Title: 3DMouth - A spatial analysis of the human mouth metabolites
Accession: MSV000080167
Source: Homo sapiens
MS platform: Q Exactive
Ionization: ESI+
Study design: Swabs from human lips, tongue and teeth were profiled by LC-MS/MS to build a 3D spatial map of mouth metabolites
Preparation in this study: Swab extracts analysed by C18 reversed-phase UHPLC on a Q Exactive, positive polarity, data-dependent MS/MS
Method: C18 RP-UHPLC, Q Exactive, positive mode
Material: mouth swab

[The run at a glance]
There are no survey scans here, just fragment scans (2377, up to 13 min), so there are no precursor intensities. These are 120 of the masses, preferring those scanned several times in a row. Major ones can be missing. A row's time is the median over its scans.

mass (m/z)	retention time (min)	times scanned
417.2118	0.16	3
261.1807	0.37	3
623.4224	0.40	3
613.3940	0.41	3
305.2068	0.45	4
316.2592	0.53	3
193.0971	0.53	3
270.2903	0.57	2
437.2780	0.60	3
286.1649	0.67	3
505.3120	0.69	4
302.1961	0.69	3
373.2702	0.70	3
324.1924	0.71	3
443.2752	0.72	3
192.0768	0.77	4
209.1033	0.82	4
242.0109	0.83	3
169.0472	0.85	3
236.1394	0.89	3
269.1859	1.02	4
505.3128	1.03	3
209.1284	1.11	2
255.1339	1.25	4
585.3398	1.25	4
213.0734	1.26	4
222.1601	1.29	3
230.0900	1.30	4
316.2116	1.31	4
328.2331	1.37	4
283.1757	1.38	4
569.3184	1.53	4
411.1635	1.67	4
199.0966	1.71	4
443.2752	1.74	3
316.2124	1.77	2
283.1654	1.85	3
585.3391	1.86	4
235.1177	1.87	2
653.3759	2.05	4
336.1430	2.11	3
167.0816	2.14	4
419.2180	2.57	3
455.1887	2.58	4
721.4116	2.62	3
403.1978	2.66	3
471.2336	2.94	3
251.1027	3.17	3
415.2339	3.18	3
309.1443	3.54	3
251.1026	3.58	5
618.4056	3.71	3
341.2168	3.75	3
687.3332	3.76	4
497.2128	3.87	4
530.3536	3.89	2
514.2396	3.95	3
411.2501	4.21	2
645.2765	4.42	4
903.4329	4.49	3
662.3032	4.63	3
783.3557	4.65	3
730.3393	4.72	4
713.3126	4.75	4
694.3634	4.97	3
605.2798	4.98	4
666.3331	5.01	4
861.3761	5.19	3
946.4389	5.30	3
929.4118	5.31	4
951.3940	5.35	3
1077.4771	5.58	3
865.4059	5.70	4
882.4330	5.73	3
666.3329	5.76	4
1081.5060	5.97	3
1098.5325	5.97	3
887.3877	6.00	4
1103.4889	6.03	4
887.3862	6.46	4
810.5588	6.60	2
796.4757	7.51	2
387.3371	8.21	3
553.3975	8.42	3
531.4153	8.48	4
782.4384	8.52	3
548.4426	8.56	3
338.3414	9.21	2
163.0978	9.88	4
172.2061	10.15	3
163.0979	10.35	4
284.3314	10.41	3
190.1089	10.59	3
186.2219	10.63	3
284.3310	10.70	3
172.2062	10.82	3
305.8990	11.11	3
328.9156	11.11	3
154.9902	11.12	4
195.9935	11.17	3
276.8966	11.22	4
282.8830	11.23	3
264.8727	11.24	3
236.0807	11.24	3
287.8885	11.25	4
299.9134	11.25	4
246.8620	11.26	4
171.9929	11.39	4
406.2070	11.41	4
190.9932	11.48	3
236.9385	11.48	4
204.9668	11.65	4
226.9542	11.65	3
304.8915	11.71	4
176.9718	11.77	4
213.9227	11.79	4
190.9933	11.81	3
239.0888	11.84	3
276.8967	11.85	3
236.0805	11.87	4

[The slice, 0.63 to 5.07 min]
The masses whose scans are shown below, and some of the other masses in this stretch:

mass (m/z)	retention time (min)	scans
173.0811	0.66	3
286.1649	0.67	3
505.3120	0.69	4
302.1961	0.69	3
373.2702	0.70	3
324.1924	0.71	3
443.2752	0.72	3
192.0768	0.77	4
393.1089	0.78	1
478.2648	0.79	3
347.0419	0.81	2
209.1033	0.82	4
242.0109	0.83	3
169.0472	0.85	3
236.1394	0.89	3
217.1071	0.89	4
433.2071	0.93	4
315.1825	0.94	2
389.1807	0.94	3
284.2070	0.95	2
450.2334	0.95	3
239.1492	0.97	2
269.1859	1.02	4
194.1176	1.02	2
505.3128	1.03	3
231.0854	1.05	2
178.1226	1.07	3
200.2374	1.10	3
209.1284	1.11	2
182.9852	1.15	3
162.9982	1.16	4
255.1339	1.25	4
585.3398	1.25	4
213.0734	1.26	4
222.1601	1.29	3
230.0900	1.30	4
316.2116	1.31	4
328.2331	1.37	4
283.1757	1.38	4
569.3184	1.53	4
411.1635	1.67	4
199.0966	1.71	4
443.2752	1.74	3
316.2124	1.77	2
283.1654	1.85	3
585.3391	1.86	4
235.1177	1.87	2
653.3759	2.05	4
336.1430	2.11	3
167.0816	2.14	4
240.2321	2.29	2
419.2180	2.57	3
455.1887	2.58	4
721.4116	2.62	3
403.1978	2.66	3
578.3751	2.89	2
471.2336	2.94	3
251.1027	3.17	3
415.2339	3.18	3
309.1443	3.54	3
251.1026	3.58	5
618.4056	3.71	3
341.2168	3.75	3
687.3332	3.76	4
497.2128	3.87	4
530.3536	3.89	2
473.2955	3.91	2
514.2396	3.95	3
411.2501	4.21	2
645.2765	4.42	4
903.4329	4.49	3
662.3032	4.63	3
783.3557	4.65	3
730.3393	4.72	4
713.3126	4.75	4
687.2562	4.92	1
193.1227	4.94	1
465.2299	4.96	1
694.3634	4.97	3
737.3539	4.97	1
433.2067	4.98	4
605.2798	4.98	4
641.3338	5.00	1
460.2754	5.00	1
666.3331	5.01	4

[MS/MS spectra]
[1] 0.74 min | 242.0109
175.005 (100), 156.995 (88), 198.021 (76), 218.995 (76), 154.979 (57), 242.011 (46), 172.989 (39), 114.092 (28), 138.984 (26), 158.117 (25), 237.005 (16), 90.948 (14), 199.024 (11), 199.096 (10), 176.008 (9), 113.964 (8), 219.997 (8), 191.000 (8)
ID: Probably not a sample metabolite as such: iron adduct ion, FeC8H12NO4+.

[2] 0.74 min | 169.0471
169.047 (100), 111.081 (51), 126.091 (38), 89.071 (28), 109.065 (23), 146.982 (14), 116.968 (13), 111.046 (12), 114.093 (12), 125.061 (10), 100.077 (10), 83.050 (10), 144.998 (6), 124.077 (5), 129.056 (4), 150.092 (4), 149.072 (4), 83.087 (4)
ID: Best ion formula, uncertain: C6H10NaO4+. Much of the strong signal is not assigned to this ion.

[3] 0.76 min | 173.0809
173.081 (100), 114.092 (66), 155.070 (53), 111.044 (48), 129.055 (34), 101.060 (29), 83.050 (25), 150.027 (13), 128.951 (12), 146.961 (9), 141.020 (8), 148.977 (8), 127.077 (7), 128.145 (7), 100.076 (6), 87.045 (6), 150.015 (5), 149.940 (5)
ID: Best ion formula, uncertain: C8H13O4+. May be an in-source fragment.
Annotated peaks:
129.055 = C6H9O3+ (C2H4O lost)
127.077 = C7H11O2+ (CH2O2 lost)
111.044 = C6H7O2+ (C2H6O2 lost)
101.060 = C5H9O2+ (C3H4O2 lost)
87.045 = C4H7O2+ (C4H6O2 lost)
83.050 = C5H7O+ (C3H6O3 lost)

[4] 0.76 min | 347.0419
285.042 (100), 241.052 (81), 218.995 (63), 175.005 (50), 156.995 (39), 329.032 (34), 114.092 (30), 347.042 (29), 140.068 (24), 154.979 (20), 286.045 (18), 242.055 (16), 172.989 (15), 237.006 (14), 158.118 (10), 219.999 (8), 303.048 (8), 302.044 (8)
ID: Likely metal adduct ion.

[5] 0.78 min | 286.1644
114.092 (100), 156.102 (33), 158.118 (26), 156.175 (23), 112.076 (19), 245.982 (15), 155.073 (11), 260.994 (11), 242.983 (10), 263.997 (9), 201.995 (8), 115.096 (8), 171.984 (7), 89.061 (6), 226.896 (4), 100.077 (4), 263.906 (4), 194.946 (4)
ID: Formula candidates: C14H24NO5+, score 0.55. Assuming C14H24NO5+: assigned product ions: 158.118 C8H16NO2+, 156.175 C10H22N+, 156.102 C8H14NO2+, 114.092 C6H12NO+, 112.076 C6H10NO+, 100.077 C5H10NO+, 89.061 C4H9O2+. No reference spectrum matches.

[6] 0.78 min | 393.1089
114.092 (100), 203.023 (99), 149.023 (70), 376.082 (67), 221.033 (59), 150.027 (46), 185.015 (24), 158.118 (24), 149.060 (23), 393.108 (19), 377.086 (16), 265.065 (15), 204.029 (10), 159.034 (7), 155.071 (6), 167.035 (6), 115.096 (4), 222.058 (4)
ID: Precursor loses NH3 to 376.082. Formula candidates: C16H22N2NaO6S+, score 0.36; C13H21N4O8S+, score 0.31; C17H21N4O3S2+, score 0.12. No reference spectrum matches.

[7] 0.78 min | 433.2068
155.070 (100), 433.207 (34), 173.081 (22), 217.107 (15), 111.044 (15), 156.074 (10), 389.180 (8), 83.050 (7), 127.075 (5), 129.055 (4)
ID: Tentatively 1,4,7,14,17,20-hexaoxacyclohexacosane-8,13,21,26-tetrone, O=C1CCCCC(=O)OCCOCCOC(=O)CCCCC(=O)OCCOCCO1 (C20H32O10, [M+H]+). Class: Carboxylic acids and derivatives.
Candidates for C20H32O10 [M+H]+, with the chance of each:
67% 1,4,7,14,17,20-hexaoxacyclohexacosane-8,13,21,26-tetrone, O=C1CCCCC(=O)OCCOCCOC(=O)CCCCC(=O)OCCOCCO1
33% something else
Annotated peaks:
433.207 = C20H33O10+ precursor
389.180 = C18H29O9+ (C2H4O lost)
217.107 = C10H17O5+
129.055 = C6H9O3+
127.075 = C7H11O2+
111.044 = C6H7O2+
83.050 = C5H7O+

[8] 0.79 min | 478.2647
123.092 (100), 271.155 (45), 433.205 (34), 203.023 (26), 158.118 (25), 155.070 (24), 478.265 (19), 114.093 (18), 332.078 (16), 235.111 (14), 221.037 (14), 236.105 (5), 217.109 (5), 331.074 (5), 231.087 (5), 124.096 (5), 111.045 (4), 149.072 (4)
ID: Precursor loses C2H7N to 433.205. By mass alone: 114.093 C6H12NO+. No confident formula. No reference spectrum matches.

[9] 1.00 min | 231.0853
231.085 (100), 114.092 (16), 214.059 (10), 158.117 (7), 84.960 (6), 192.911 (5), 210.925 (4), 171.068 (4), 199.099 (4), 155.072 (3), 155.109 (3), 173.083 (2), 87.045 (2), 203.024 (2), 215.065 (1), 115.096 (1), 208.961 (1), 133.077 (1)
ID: Best ion formula, uncertain: C9H12N4NaO2+. This scan alone may not settle the call.

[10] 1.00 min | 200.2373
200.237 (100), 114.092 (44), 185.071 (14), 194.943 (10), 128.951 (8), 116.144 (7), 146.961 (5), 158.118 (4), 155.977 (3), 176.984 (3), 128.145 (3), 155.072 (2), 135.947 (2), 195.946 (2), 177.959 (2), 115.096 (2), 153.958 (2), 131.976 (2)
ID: Best ion formula, uncertain: C13H30N+.

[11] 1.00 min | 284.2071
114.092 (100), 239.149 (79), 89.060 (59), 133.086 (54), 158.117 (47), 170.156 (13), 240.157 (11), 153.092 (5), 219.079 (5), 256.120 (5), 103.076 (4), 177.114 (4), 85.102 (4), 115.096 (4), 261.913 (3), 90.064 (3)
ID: Best ion formula, uncertain: C12H30NO6+. Class: Organooxygen compounds. This scan alone may not settle the call.
Annotated peaks:
239.149 = C10H23O6+ (C2H7N lost)
153.092 = C9H13O2+
133.086 = C6H13O3+
103.076 = C5H11O2+
89.060 = C4H9O2+

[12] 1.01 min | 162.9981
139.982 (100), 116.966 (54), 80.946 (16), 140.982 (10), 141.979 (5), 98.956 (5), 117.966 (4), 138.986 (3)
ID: Likely inorganic or metal-containing ion.

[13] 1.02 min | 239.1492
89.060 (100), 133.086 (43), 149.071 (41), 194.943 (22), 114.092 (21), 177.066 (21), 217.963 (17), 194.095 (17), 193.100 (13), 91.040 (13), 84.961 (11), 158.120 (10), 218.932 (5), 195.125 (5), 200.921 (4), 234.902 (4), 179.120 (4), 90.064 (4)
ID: Tentatively pentaethylene glycol, OCCOCCOCCOCCOCCO (C10H22O6, [M+H]+).

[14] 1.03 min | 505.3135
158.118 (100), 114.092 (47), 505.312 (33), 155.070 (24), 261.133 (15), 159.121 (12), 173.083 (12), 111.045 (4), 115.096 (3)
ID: Best ion formula, uncertain: C24H45N2O9+.
Annotated peaks:
505.312 = C24H45N2O9+ precursor
261.133 = C12H21O6+
158.118 = C8H16NO2+
114.092 = C6H12NO+
111.045 = C6H7O2+

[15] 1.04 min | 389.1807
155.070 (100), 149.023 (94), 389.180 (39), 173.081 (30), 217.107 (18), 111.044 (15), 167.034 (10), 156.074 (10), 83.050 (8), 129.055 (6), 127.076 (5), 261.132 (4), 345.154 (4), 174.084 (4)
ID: Tentatively 1,4,7,14,17-pentaoxacyclotricosane-8,13,18,23-tetrone, O=C1CCCCC(=O)OCCOC(=O)CCCCC(=O)OCCOCCO1 (C18H28O9, [M+H]+).
Candidates for C18H28O9 [M+H]+, with the chance of each:
65% 1,4,7,14,17-pentaoxacyclotricosane-8,13,18,23-tetrone, O=C1CCCCC(=O)OCCOC(=O)CCCCC(=O)OCCOCCO1
35% something else
Annotated peaks:
389.180 = C18H29O9+ precursor
261.132 = C12H21O6+ (C6H8O3 lost)
217.107 = C10H17O5+ (C8H12O4 lost)
167.034 = C8H7O4+
149.023 = C8H5O3+
129.055 = C6H9O3+
127.076 = C7H11O2+
111.044 = C6H7O2+
83.050 = C5H7O+

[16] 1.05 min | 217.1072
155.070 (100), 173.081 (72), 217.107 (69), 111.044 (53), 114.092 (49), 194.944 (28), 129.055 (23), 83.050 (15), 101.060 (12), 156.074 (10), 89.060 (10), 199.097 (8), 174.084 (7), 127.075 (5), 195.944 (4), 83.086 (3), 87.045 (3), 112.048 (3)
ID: Best ion formula, uncertain: C10H17O5+. Class: Carboxylic acids and derivatives.
Annotated peaks:
217.107 = C10H17O5+ precursor
199.097 = C10H15O4+ (H2O lost)
129.055 = C6H9O3+ (C4H8O2 lost)
127.075 = C7H11O2+ (C3H6O3 lost)
111.044 = C6H7O2+ (C4H10O3 lost)
101.060 = C5H9O2+ (C5H8O3 lost)
89.060 = C4H9O2+ (C6H8O3 lost)
83.050 = C5H7O+ (C5H10O4 lost)

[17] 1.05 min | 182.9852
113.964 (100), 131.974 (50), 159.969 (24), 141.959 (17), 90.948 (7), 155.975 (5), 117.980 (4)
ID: Likely inorganic or metal-containing ion.

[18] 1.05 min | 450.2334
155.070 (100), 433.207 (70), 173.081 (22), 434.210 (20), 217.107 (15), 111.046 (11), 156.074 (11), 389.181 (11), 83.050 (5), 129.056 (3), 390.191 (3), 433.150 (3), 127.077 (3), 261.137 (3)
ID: Likely 1,4,7,14,17,20-hexaoxacyclohexacosane-8,13,21,26-tetrone, O=C1CCCCC(=O)OCCOCCOC(=O)CCCCC(=O)OCCOCCO1 (C20H32O10, [M+NH4]+). Class: Carboxylic acids and derivatives.
Candidates for C20H32O10 [M+NH4]+, with the chance of each:
74% 1,4,7,14,17,20-hexaoxacyclohexacosane-8,13,21,26-tetrone, O=C1CCCCC(=O)OCCOCCOC(=O)CCCCC(=O)OCCOCCO1
26% something else
Annotated peaks:
433.207 = C20H33O10+ (NH3 lost)
389.181 = C18H29O9+ (C2H7NO lost)
217.107 = C10H17O5+
111.046 = C6H7O2+
83.050 = C5H7O+

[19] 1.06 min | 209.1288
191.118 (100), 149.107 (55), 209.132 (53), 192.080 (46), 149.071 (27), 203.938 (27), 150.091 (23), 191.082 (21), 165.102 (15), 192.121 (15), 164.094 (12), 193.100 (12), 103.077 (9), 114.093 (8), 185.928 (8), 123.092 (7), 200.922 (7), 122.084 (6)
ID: Precursor loses H2O to 191.118, C2H4O2 to 149.107. By mass alone: 114.093 C6H12NO+, 103.077 C5H11O2+. No confident formula. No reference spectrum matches.

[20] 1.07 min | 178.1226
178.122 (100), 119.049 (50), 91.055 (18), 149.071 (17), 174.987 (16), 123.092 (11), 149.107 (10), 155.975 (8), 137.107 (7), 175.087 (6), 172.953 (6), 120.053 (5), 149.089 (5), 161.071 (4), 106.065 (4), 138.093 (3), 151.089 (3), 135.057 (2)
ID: The ion is C11H16NO+.

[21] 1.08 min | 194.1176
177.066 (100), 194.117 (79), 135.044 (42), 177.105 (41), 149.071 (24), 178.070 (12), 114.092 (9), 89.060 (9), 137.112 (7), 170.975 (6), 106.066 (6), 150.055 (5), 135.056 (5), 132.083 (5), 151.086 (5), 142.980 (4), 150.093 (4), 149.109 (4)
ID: The ion is C11H16NO2+. Much of the strong signal is not assigned to this ion.

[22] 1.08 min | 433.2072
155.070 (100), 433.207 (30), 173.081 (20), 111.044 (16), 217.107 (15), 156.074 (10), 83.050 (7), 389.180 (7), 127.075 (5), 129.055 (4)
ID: Tentatively 1,4,7,14,17,20-hexaoxacyclohexacosane-8,13,21,26-tetrone, O=C1CCCCC(=O)OCCOCCOC(=O)CCCCC(=O)OCCOCCO1 (C20H32O10, [M+H]+). Class: Carboxylic acids and derivatives.
Candidates for C20H32O10 [M+H]+, with the chance of each:
67% 1,4,7,14,17,20-hexaoxacyclohexacosane-8,13,21,26-tetrone, O=C1CCCCC(=O)OCCOCCOC(=O)CCCCC(=O)OCCOCCO1
33% something else
Annotated peaks:
433.207 = C20H33O10+ precursor
389.180 = C18H29O9+ (C2H4O lost)
217.107 = C10H17O5+
129.055 = C6H9O3+
127.075 = C7H11O2+
111.044 = C6H7O2+
83.050 = C5H7O+

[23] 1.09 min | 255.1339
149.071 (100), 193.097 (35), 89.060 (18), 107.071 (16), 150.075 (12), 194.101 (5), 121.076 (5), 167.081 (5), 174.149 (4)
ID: [M+H]+ of C12H18N2O4; a weak lead is Cc1ccc(NC(=O)OCCOCCO)cc1N or something close to it. Class: Benzene and substituted derivatives.
Candidates for C12H18N2O4 [M+H]+, with the chance of each:
39% Cc1ccc(NC(=O)OCCOCCO)cc1N
21% Cc1ccc(N)cc1NC(=O)OCCOCCO
15% Cc1c(N)cccc1NC(=O)OCCOCCO
25% something else
Annotated peaks:
193.097 = C10H13N2O2+ (C2H6O2 lost)
167.081 = C8H11N2O2+ (C4H8O2 lost)
149.071 = C8H9N2O+ (C4H10O3 lost)
121.076 = C7H9N2+ (C5H10O4 lost)
107.071 = C4H11O3+ (C8H8N2O lost)
89.060 = C4H9O2+ (C8H10N2O2 lost)

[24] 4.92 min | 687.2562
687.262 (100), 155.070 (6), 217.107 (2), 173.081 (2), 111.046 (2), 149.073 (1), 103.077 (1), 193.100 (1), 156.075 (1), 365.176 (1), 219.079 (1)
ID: By mass alone: 111.046 C6H7O2+, 103.077 C5H11O2+. No confident formula. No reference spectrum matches.

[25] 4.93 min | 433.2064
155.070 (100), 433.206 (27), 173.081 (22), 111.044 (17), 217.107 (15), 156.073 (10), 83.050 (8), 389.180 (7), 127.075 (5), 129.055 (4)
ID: Tentatively 1,4,7,14,17,20-hexaoxacyclohexacosane-8,13,21,26-tetrone, O=C1CCCCC(=O)OCCOCCOC(=O)CCCCC(=O)OCCOCCO1 (C20H32O10, [M+H]+). Class: Carboxylic acids and derivatives.
Candidates for C20H32O10 [M+H]+, with the chance of each:
67% 1,4,7,14,17,20-hexaoxacyclohexacosane-8,13,21,26-tetrone, O=C1CCCCC(=O)OCCOCCOC(=O)CCCCC(=O)OCCOCCO1
33% something else
Annotated peaks:
433.206 = C20H33O10+ precursor
389.180 = C18H29O9+ (C2H4O lost)
217.107 = C10H17O5+
127.075 = C7H11O2+
111.044 = C6H7O2+
83.050 = C5H7O+

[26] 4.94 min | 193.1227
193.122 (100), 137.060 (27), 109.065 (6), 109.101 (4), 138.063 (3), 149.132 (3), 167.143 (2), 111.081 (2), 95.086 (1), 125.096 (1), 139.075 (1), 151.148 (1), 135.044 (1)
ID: Ion C12H17O2+, likely [M+H]+ of C12H16O2; structure open.
Annotated peaks:
193.122 = C12H17O2+ precursor
149.132 = C11H17+ (CO2 lost)
139.075 = C8H11O2+ (C4H6 lost)
137.060 = C8H9O2+ (C4H8 lost)
125.096 = C8H13O+ (C4H4O lost)
111.081 = C7H11O+ (C5H6O lost)
109.101 = C8H13+ (C4H4O2 lost)
109.065 = C7H9O+ (C5H8O lost)
95.086 = C7H11+ (C5H6O2 lost)

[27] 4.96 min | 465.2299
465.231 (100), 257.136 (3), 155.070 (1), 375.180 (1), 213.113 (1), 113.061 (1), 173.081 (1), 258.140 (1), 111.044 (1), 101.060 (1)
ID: Ion C21H37O11+, likely [M+H]+ of C21H36O11; structure open. This scan alone may not settle the call.
Annotated peaks:
465.231 = C21H37O11+ precursor
375.180 = C21H27O6+
213.113 = C11H17O4+
113.061 = C6H9O2+
111.044 = C6H7O2+
101.060 = C5H9O2+

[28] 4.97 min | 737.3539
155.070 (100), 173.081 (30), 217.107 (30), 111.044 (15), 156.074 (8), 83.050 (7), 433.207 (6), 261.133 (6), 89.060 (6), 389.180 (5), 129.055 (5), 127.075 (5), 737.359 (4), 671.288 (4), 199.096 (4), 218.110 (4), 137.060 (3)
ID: Best ion formula, uncertain: C34H57O17+. This ion alone may not settle the call.
Annotated peaks:
737.359 = C34H57O17+ precursor
671.288 = C32H47O15+
433.207 = C20H33O10+
389.180 = C18H29O9+
261.133 = C12H21O6+
217.107 = C10H17O5+
129.055 = C6H9O3+
127.075 = C7H11O2+
111.044 = C6H7O2+
89.060 = C4H9O2+
83.050 = C5H7O+

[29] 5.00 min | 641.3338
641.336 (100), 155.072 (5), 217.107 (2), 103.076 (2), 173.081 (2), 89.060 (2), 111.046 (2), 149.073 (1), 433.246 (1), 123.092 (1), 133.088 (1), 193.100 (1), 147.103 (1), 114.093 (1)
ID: Best ion formula, uncertain: C29H53O15+.
Annotated peaks:
641.336 = C29H53O15+ precursor
433.246 = C21H37O9+
217.107 = C10H17O5+
147.103 = C7H15O3+
133.088 = C6H13O3+
111.046 = C6H7O2+
103.076 = C5H11O2+
89.060 = C4H9O2+

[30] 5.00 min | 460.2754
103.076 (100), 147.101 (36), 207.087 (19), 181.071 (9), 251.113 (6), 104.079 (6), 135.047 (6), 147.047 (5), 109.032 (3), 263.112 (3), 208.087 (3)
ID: Formula candidates: C23H42NO6S+, score 0.43. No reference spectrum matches.

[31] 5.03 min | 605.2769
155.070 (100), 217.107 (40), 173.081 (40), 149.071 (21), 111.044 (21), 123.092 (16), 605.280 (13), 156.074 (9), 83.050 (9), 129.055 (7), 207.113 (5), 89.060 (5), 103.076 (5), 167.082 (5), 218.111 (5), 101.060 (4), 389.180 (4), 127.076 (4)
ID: Best ion formula, uncertain: C28H45O14+. This scan alone may not settle the call.
Annotated peaks:
605.280 = C28H45O14+ precursor
389.180 = C18H29O9+
217.107 = C10H17O5+
129.055 = C6H9O3+
127.076 = C7H11O2+
111.044 = C6H7O2+
103.076 = C5H11O2+
101.060 = C5H9O2+
89.060 = C4H9O2+
83.050 = C5H7O+

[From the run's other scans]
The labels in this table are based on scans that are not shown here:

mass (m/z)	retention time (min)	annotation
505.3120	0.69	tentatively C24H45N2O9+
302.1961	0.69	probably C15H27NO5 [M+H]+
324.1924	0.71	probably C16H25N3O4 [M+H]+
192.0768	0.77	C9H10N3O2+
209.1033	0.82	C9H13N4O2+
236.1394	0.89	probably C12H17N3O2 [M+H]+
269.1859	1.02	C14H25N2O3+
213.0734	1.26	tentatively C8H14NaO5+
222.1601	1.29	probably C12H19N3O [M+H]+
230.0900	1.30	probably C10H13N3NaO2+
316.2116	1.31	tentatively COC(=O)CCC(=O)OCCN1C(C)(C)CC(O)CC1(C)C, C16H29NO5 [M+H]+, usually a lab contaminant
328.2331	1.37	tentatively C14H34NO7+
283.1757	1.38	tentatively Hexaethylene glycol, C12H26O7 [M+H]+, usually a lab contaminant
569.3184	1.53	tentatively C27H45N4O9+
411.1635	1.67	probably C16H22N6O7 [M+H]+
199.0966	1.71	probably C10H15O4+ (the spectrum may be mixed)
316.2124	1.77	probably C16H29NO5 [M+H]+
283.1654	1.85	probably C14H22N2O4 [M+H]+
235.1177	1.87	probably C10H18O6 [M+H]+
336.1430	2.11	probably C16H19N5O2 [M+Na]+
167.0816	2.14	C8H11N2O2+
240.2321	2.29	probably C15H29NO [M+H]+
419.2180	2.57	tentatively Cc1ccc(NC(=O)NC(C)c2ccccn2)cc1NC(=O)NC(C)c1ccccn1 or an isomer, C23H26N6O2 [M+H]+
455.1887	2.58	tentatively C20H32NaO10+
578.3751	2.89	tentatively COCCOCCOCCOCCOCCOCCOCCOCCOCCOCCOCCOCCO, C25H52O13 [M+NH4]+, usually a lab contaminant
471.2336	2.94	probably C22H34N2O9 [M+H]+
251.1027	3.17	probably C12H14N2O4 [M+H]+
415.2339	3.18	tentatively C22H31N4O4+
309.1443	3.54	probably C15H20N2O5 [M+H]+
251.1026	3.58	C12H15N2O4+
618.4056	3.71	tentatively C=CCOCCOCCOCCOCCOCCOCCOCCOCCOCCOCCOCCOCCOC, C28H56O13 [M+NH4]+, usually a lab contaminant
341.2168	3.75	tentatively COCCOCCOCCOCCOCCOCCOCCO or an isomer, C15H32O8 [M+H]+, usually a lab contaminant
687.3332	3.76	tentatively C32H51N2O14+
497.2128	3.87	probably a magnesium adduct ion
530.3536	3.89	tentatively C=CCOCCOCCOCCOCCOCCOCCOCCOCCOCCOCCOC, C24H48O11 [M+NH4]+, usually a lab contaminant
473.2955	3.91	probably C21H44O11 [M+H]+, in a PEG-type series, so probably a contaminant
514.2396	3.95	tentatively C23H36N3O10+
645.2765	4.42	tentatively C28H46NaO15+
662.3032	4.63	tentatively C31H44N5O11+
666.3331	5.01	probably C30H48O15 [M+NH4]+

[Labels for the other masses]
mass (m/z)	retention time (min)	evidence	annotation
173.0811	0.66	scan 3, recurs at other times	tentatively C8H13O4+ (perhaps background, or a peak's tail)
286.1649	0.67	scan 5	not assigned
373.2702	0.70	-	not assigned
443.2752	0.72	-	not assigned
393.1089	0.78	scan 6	not assigned
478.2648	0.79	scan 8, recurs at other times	not assigned (perhaps background, or a peak's tail)
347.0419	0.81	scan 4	probably a metal adduct ion
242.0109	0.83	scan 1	probably an iron adduct ion
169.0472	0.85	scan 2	tentatively C6H10NaO4+ (the spectrum may be mixed)
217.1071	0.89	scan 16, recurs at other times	tentatively C10H17O5+ (perhaps background, or a peak's tail)
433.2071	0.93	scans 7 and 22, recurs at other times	tentatively 1,4,7,14,17,20-hexaoxacyclohexacosane-8,13,21,26-tetrone, C20H32O10 [M+H]+, usually a lab contaminant (perhaps background, or a peak's tail)
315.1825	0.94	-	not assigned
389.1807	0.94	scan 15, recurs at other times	tentatively 1,4,7,14,17-pentaoxacyclotricosane-8,13,18,23-tetrone, C18H28O9 [M+H]+, usually a lab contaminant (perhaps background, or a peak's tail)
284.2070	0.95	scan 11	tentatively C12H30NO6+
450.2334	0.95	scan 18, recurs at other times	likely 1,4,7,14,17,20-hexaoxacyclohexacosane-8,13,21,26-tetrone, C20H32O10 [M+NH4]+, usually a lab contaminant (perhaps background, or a peak's tail)
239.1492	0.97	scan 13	tentatively pentaethylene glycol, C10H22O6 [M+H]+, usually a lab contaminant
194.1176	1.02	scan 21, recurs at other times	probably C11H16NO2+ (the spectrum may be mixed) (perhaps background, or a peak's tail)
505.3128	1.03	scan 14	tentatively C24H45N2O9+
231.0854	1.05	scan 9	tentatively C9H12N4NaO2+
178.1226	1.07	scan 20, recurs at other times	probably C11H16NO+ (perhaps background, or a peak's tail)
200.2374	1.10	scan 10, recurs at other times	tentatively C13H30N+ (perhaps background, or a peak's tail)
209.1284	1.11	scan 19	not assigned
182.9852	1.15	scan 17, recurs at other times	probably an inorganic or metal-containing ion (perhaps background, or a peak's tail)
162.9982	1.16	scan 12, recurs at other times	probably an inorganic or metal-containing ion (perhaps background, or a peak's tail)
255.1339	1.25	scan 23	tentatively Cc1ccc(NC(=O)OCCOCCO)cc1N or an isomer, C12H18N2O4 [M+H]+
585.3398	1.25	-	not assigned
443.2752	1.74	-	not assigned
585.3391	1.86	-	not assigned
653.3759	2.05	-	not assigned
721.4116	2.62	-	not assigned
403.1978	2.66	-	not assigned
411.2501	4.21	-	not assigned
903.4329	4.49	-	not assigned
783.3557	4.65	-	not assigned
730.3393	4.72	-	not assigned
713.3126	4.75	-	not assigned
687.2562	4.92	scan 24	not assigned
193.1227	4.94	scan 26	probably C12H16O2 [M+H]+
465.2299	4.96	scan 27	probably C21H36O11 [M+H]+
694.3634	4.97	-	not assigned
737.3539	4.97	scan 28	tentatively C34H57O17+
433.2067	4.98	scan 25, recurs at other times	tentatively 1,4,7,14,17,20-hexaoxacyclohexacosane-8,13,21,26-tetrone, C20H32O10 [M+H]+, usually a lab contaminant (perhaps background, or a peak's tail)
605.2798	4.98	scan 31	tentatively C28H45O14+
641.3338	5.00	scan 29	tentatively C29H53O15+
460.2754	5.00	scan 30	not assigned